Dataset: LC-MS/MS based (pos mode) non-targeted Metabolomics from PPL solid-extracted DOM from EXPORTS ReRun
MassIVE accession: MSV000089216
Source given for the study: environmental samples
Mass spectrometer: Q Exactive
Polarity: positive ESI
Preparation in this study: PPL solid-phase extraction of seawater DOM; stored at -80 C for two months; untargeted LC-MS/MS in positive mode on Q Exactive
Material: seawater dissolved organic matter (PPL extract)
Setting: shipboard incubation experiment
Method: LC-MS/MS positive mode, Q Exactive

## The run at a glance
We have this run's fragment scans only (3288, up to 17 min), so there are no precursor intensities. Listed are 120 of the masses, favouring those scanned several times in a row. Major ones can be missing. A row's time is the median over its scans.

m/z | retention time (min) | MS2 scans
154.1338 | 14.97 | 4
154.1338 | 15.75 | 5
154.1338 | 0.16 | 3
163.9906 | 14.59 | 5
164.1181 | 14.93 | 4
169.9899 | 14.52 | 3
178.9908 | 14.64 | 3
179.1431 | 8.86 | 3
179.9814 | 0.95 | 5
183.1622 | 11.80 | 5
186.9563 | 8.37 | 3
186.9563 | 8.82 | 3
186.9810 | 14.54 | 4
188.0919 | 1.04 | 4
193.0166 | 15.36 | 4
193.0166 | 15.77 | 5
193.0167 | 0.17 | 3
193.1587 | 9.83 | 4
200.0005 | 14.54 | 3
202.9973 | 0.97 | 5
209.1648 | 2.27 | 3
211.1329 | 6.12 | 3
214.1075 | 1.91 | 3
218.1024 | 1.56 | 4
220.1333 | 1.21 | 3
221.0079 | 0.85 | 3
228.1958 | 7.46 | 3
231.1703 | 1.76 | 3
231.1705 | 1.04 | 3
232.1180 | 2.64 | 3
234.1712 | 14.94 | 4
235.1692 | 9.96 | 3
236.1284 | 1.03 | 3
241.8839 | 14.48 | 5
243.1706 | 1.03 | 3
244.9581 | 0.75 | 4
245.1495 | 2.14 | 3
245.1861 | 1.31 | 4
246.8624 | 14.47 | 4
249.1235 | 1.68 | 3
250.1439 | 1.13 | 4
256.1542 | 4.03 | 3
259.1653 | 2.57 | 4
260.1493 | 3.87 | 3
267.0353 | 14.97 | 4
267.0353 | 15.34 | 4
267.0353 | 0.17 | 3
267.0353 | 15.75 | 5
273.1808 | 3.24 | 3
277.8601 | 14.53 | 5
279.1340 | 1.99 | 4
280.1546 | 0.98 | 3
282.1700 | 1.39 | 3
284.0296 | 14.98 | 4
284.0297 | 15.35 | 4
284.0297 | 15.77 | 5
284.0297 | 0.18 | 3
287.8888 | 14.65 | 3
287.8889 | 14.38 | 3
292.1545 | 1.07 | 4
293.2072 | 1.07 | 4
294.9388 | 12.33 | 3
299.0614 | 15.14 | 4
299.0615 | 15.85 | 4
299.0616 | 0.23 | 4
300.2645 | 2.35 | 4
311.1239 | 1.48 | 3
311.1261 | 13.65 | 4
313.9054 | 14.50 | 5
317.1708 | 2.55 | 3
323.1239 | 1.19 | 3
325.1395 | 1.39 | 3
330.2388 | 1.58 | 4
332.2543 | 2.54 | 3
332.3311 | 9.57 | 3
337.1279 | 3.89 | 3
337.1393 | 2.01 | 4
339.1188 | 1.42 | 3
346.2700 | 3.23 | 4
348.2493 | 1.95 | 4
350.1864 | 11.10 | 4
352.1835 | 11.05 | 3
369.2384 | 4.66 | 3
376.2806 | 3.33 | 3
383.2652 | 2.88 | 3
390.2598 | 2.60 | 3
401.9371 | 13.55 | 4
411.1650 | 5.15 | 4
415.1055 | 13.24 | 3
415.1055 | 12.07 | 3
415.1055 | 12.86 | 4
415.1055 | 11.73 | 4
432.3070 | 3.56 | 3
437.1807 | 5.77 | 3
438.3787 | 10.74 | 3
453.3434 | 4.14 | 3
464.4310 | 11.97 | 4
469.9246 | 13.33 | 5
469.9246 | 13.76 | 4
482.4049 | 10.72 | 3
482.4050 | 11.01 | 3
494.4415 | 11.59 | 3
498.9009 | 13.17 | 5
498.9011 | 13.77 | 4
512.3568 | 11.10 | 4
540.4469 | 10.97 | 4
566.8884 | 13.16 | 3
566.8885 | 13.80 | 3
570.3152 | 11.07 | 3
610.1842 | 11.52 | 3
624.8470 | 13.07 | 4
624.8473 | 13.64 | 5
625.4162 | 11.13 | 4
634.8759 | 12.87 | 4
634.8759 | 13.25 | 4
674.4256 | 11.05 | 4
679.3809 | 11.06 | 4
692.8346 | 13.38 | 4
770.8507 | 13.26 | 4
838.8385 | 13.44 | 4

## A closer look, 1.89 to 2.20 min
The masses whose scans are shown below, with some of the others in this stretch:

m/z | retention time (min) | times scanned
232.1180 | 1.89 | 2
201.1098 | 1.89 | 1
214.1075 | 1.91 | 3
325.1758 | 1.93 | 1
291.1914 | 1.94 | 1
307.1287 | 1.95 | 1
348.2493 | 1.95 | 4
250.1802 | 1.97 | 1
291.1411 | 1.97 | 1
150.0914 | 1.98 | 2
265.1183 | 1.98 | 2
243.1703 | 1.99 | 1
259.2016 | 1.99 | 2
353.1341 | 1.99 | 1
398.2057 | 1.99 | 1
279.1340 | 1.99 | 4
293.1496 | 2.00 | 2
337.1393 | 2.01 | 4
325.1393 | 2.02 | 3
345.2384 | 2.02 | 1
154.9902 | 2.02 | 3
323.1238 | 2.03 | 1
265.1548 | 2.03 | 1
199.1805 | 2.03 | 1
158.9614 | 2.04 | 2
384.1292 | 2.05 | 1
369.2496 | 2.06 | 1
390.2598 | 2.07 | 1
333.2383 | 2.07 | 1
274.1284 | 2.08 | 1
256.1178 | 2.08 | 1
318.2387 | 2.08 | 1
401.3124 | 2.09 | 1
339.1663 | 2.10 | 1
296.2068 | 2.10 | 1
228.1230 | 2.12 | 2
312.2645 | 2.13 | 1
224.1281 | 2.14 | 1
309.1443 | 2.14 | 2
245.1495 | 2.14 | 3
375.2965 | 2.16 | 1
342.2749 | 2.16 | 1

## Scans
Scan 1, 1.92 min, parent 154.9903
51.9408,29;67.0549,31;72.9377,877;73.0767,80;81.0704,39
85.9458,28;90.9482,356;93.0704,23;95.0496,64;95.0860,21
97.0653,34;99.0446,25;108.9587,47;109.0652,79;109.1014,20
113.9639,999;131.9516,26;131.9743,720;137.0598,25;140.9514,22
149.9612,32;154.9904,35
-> Reads as inorganic or metal-containing ion.

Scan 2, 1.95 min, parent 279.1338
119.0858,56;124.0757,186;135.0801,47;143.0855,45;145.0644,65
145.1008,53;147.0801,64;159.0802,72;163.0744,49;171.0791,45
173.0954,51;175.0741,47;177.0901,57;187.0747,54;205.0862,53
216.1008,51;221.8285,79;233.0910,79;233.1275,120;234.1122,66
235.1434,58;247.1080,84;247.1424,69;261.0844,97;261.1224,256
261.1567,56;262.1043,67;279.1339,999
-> Composition C14H19N2O4+; not identified further. A better scan would help confirm this.

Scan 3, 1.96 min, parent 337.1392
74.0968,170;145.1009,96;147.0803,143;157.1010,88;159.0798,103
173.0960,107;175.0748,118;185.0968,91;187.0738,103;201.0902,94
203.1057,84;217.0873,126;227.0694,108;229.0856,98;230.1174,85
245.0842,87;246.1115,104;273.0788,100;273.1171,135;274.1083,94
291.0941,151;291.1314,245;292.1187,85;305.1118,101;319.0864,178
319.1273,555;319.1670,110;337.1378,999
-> Losses from the precursor: CH3NO to 292.1187. Small ions: 74.0968 C4H12N+. No formula scored well. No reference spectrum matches.

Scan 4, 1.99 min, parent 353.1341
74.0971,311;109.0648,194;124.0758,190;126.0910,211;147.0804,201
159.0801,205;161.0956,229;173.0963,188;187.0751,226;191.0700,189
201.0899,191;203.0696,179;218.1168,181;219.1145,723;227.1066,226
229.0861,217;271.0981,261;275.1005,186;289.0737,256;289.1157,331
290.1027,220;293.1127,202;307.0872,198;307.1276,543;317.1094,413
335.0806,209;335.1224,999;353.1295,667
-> Best ion formula, uncertain: C16H21N2O7+. A better scan would help confirm this.
Peaks:
74.0971: C4H12N+
109.0648: C7H9O+
124.0758: C7H10NO+
126.0910: C7H12NO+
147.0804: C10H11O+
159.0801: C11H11O+
161.0956: C11H13O+
173.0963: C12H13O+
187.0751: C12H11O2+
191.0700: C11H11O3+
227.1066: C15H15O2+
229.0861: C14H13O3+
275.1005: C11H17NO7+•
289.1157: C12H19NO7+•
290.1027: C15H16NO5+ (loss of CH5NO2)

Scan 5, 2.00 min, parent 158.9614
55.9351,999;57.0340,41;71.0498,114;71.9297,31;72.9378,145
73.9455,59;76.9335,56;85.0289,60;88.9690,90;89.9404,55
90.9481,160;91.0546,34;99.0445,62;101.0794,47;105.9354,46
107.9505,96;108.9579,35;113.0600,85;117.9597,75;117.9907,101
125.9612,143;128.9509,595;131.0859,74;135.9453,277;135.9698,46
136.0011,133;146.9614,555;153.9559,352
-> Reads as salt cluster ion.

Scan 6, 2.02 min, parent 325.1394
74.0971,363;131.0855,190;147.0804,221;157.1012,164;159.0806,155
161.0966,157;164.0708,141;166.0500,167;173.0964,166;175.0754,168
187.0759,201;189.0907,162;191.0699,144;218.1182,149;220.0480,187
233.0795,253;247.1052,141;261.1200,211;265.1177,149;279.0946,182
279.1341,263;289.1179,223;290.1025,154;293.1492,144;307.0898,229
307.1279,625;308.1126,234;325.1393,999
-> Composition C15H21N2O6+; not identified further. A better scan would help confirm this.
Peaks:
74.0971: C4H12N+
131.0855: C10H11+
147.0804: C10H11O+
157.1012: C12H13+
159.0806: C11H11O+
161.0966: C11H13O+
164.0708: C9H10NO2+
166.0500: C8H8NO3+
173.0964: C12H13O+
175.0754: C11H11O2+
187.0759: C12H11O2+
189.0907: C12H13O2+
191.0699: C11H11O3+
218.1182: C13H16NO2+
220.0480: C10H8N2O4+•
279.1341: C14H19N2O4+ (loss of CH2O2)
290.1025: C15H16NO5+ (loss of H2O + NH3)
325.1393: C15H21N2O6+ (precursor)

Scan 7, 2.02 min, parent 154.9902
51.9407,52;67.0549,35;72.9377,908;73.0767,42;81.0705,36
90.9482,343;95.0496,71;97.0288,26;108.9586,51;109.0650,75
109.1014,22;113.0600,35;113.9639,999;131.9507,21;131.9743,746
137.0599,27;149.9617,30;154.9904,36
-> Reads as inorganic or metal-containing ion.

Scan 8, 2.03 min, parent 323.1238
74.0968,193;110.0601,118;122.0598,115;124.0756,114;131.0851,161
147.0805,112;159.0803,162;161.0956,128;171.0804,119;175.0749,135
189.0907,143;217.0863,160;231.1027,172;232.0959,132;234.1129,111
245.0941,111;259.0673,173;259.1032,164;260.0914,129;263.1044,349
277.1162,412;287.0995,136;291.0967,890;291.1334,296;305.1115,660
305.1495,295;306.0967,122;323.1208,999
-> Losses from the precursor: C2H4O2 to 263.1044. Small ions: 171.0804 C12H11O+, 147.0805 C10H11O+, 124.0756 C7H10NO+, 110.0601 C6H8NO+, 74.0968 C4H12N+. No formula scored well. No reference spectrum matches.

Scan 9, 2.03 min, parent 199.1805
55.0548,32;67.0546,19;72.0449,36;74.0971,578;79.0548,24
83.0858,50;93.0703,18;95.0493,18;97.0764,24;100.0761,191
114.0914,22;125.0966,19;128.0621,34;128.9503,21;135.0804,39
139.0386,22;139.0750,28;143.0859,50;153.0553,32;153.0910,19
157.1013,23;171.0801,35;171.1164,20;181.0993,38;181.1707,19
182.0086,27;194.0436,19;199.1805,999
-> C11H23N2O+; most likely C11H22N2O as [M+H]+. No structure assigned. Likely class: Organic carbonic acids and derivatives.
Peaks:
55.0548: C4H7+
72.0449: C3H6NO+
74.0971: C4H12N+
79.0548: C6H7+
83.0858: C6H11+
97.0764: C5H9N2+
100.0761: C5H10NO+ (loss of C6H13N)
199.1805: C11H23N2O+ (precursor)
Candidates for C11H22N2O [M+H]+, with the chance of each:
3-cyclohexyl-1,1-diethylurea, CCN(CC)C(=O)NC1CCCCC1 (0.20)
not listed (0.80)

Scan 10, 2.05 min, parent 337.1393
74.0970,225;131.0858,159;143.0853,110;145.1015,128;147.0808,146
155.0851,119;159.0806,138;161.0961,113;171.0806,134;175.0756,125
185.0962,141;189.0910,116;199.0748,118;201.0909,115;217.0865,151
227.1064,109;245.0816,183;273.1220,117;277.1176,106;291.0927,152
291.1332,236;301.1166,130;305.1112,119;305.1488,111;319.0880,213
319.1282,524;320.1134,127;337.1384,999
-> Best ion formula, uncertain: C16H21N2O6+. A better scan would help confirm this.
Peaks:
74.0970: C4H12N+
131.0858: C10H11+
143.0853: C11H11+
145.1015: C11H13+
147.0808: C10H11O+
155.0851: C12H11+
159.0806: C11H11O+
161.0961: C11H13O+
171.0806: C12H11O+
175.0756: C11H11O2+
185.0962: C13H13O+
189.0910: C12H13O2+
201.0909: C13H13O2+
217.0865: C13H13O3+
227.1064: C15H15O2+
245.0816: C14H13O4+ (loss of C2H8N2O2)
273.1220: C12H19NO6+•
320.1134: C16H18NO6+ (loss of NH3)
337.1384: C16H21N2O6+ (precursor)

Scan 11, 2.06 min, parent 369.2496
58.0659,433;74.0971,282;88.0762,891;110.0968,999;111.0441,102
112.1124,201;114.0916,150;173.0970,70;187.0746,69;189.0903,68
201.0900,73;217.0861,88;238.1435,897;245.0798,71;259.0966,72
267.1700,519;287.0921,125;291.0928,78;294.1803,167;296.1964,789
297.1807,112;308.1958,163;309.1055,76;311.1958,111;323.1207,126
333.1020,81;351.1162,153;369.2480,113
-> C18H33N4O4+; most likely C18H32N4O4 as [M+H]+. No structure assigned. A better scan would help confirm this.
Peaks:
58.0659: C3H8N+
74.0971: C4H12N+
88.0762: C4H10NO+
110.0968: C7H12N+
111.0441: C6H7O2+
112.1124: C7H14N+
114.0916: C6H12NO+
173.0970: C12H13O+
238.1435: C13H20NO3+
267.1700: C14H23N2O3+
369.2480: C18H33N4O4+ (precursor)

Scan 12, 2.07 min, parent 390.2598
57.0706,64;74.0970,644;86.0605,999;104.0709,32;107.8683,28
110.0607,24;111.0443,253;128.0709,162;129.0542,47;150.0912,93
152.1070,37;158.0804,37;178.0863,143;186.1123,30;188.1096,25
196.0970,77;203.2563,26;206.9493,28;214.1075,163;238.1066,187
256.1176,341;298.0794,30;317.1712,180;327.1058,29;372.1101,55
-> Best ion formula, uncertain: C18H36N3O6+. A better scan would help confirm this.
Peaks:
57.0706: C4H9+
74.0970: C4H12N+
86.0605: C4H8NO+
111.0443: C6H7O2+
128.0709: C6H10NO2+
129.0542: C6H9O3+
150.0912: C9H12NO+
178.0863: C10H12NO2+
196.0970: C10H14NO3+
214.1075: C10H16NO4+
317.1712: C14H25N2O6+ (loss of C4H11N)

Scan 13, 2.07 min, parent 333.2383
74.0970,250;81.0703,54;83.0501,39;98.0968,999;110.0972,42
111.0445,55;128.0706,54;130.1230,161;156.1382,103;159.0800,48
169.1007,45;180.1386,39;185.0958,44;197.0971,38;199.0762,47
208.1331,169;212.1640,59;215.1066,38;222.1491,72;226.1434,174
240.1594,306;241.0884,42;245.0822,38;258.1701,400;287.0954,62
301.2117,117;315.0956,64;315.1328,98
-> Best ion formula, uncertain: C16H33N2O5+. Another ion of the same compound would help confirm this.
Peaks:
74.0970: C4H12N+
81.0703: C6H9+
98.0968: C6H12N+
110.0972: C7H12N+
111.0445: C6H7O2+
128.0706: C6H10NO2+
130.1230: C7H16NO+
156.1382: C9H18NO+
159.0800: C11H11O+
169.1007: C13H13+
222.1491: C13H20NO2+
240.1594: C13H22NO3+
258.1701: C13H24NO4+ (loss of C3H9NO)

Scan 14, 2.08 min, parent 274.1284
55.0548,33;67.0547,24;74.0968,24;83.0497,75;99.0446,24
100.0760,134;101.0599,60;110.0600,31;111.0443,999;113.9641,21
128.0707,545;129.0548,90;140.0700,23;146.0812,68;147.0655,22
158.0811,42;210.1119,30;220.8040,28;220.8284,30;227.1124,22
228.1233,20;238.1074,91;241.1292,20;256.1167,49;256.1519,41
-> C12H20NO6+; most likely C12H19NO6 as [M+H]+. No structure assigned.
Peaks:
83.0497: C5H7O+
100.0760: C5H10NO+
101.0599: C5H9O2+
111.0443: C6H7O2+
128.0707: C6H10NO2+
129.0548: C6H9O3+
146.0812: C6H12NO3+
158.0811: C7H12NO3+
238.1074: C12H16NO4+ (loss of 2 H2O)

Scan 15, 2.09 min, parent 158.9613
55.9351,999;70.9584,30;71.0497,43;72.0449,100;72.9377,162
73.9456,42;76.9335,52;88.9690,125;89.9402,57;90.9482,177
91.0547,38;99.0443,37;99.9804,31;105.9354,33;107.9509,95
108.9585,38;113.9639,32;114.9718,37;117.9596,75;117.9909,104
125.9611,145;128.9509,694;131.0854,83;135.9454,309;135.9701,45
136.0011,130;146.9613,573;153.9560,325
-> Reads as salt cluster ion.

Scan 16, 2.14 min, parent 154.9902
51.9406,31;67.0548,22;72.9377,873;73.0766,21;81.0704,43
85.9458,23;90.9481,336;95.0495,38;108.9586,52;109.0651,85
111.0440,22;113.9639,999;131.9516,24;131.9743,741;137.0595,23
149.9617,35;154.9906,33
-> Reads as inorganic or metal-containing ion.

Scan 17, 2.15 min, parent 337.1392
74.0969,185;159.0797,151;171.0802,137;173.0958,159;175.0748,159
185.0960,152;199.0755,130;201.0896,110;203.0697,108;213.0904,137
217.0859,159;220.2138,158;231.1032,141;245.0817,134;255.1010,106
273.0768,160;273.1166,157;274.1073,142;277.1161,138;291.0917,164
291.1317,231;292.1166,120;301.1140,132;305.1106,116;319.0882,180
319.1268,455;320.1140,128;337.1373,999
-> Losses from the precursor: NH3 to 320.1140. Small ions: 74.0969 C4H12N+. No formula scored well. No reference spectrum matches.

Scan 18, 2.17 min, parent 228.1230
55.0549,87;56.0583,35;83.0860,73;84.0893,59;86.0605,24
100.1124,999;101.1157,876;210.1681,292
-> Composition C11H18NO4+; not identified further. A better scan would help confirm this.

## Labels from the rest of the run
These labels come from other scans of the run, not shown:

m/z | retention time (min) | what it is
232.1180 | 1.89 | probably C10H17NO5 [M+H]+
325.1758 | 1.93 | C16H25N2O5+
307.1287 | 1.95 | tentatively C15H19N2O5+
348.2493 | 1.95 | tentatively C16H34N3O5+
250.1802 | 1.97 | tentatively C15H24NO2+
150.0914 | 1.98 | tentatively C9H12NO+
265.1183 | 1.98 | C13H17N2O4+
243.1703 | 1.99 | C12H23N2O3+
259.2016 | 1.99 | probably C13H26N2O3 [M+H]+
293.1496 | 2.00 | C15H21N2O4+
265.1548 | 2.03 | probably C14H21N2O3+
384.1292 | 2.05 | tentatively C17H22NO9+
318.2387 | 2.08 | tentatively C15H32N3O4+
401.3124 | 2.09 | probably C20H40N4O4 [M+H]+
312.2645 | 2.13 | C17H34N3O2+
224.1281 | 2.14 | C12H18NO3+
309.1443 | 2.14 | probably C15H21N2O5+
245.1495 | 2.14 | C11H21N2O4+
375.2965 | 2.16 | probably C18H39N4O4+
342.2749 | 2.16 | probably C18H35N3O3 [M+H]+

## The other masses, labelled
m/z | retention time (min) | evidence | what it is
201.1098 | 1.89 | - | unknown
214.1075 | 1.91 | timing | probably [M+H-H2O]+ of the molecule that gives 232.1180 (C10H17NO5)
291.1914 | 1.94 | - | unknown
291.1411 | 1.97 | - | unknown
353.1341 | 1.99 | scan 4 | tentatively C16H21N2O7+
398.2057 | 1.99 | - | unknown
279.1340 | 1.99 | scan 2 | probably C14H19N2O4+
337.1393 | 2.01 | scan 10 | tentatively C16H21N2O6+
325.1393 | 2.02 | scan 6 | probably C15H21N2O6+
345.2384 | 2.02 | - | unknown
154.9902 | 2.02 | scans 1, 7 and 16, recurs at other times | probably an inorganic or metal-containing ion (perhaps background, or a peak's tail)
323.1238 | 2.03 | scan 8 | unknown
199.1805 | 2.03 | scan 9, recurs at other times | probably C11H22N2O [M+H]+ (perhaps background, or a peak's tail)
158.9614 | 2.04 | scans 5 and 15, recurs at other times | probably a salt cluster ion (perhaps background, or a peak's tail)
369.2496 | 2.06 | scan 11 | probably C18H32N4O4 [M+H]+
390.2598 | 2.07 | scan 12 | tentatively C18H36N3O6+
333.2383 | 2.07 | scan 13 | tentatively C16H33N2O5+
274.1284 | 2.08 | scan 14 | probably C12H19NO6 [M+H]+
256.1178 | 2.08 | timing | probably [M+H-H2O]+ of the molecule that gives 274.1284 (C12H19NO6)
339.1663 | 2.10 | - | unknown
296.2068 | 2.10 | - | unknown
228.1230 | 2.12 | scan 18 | probably C11H18NO4+

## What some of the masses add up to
- At 1.89 min, 2 masses probably come from one molecule, C10H17NO5: 232.1180 [M+H]+ and 214.1075 [M+H-H2O]+.
- At 2.08 min, 2 masses probably come from one molecule, C12H19NO6: 274.1284 [M+H]+ and 256.1178 [M+H-H2O]+.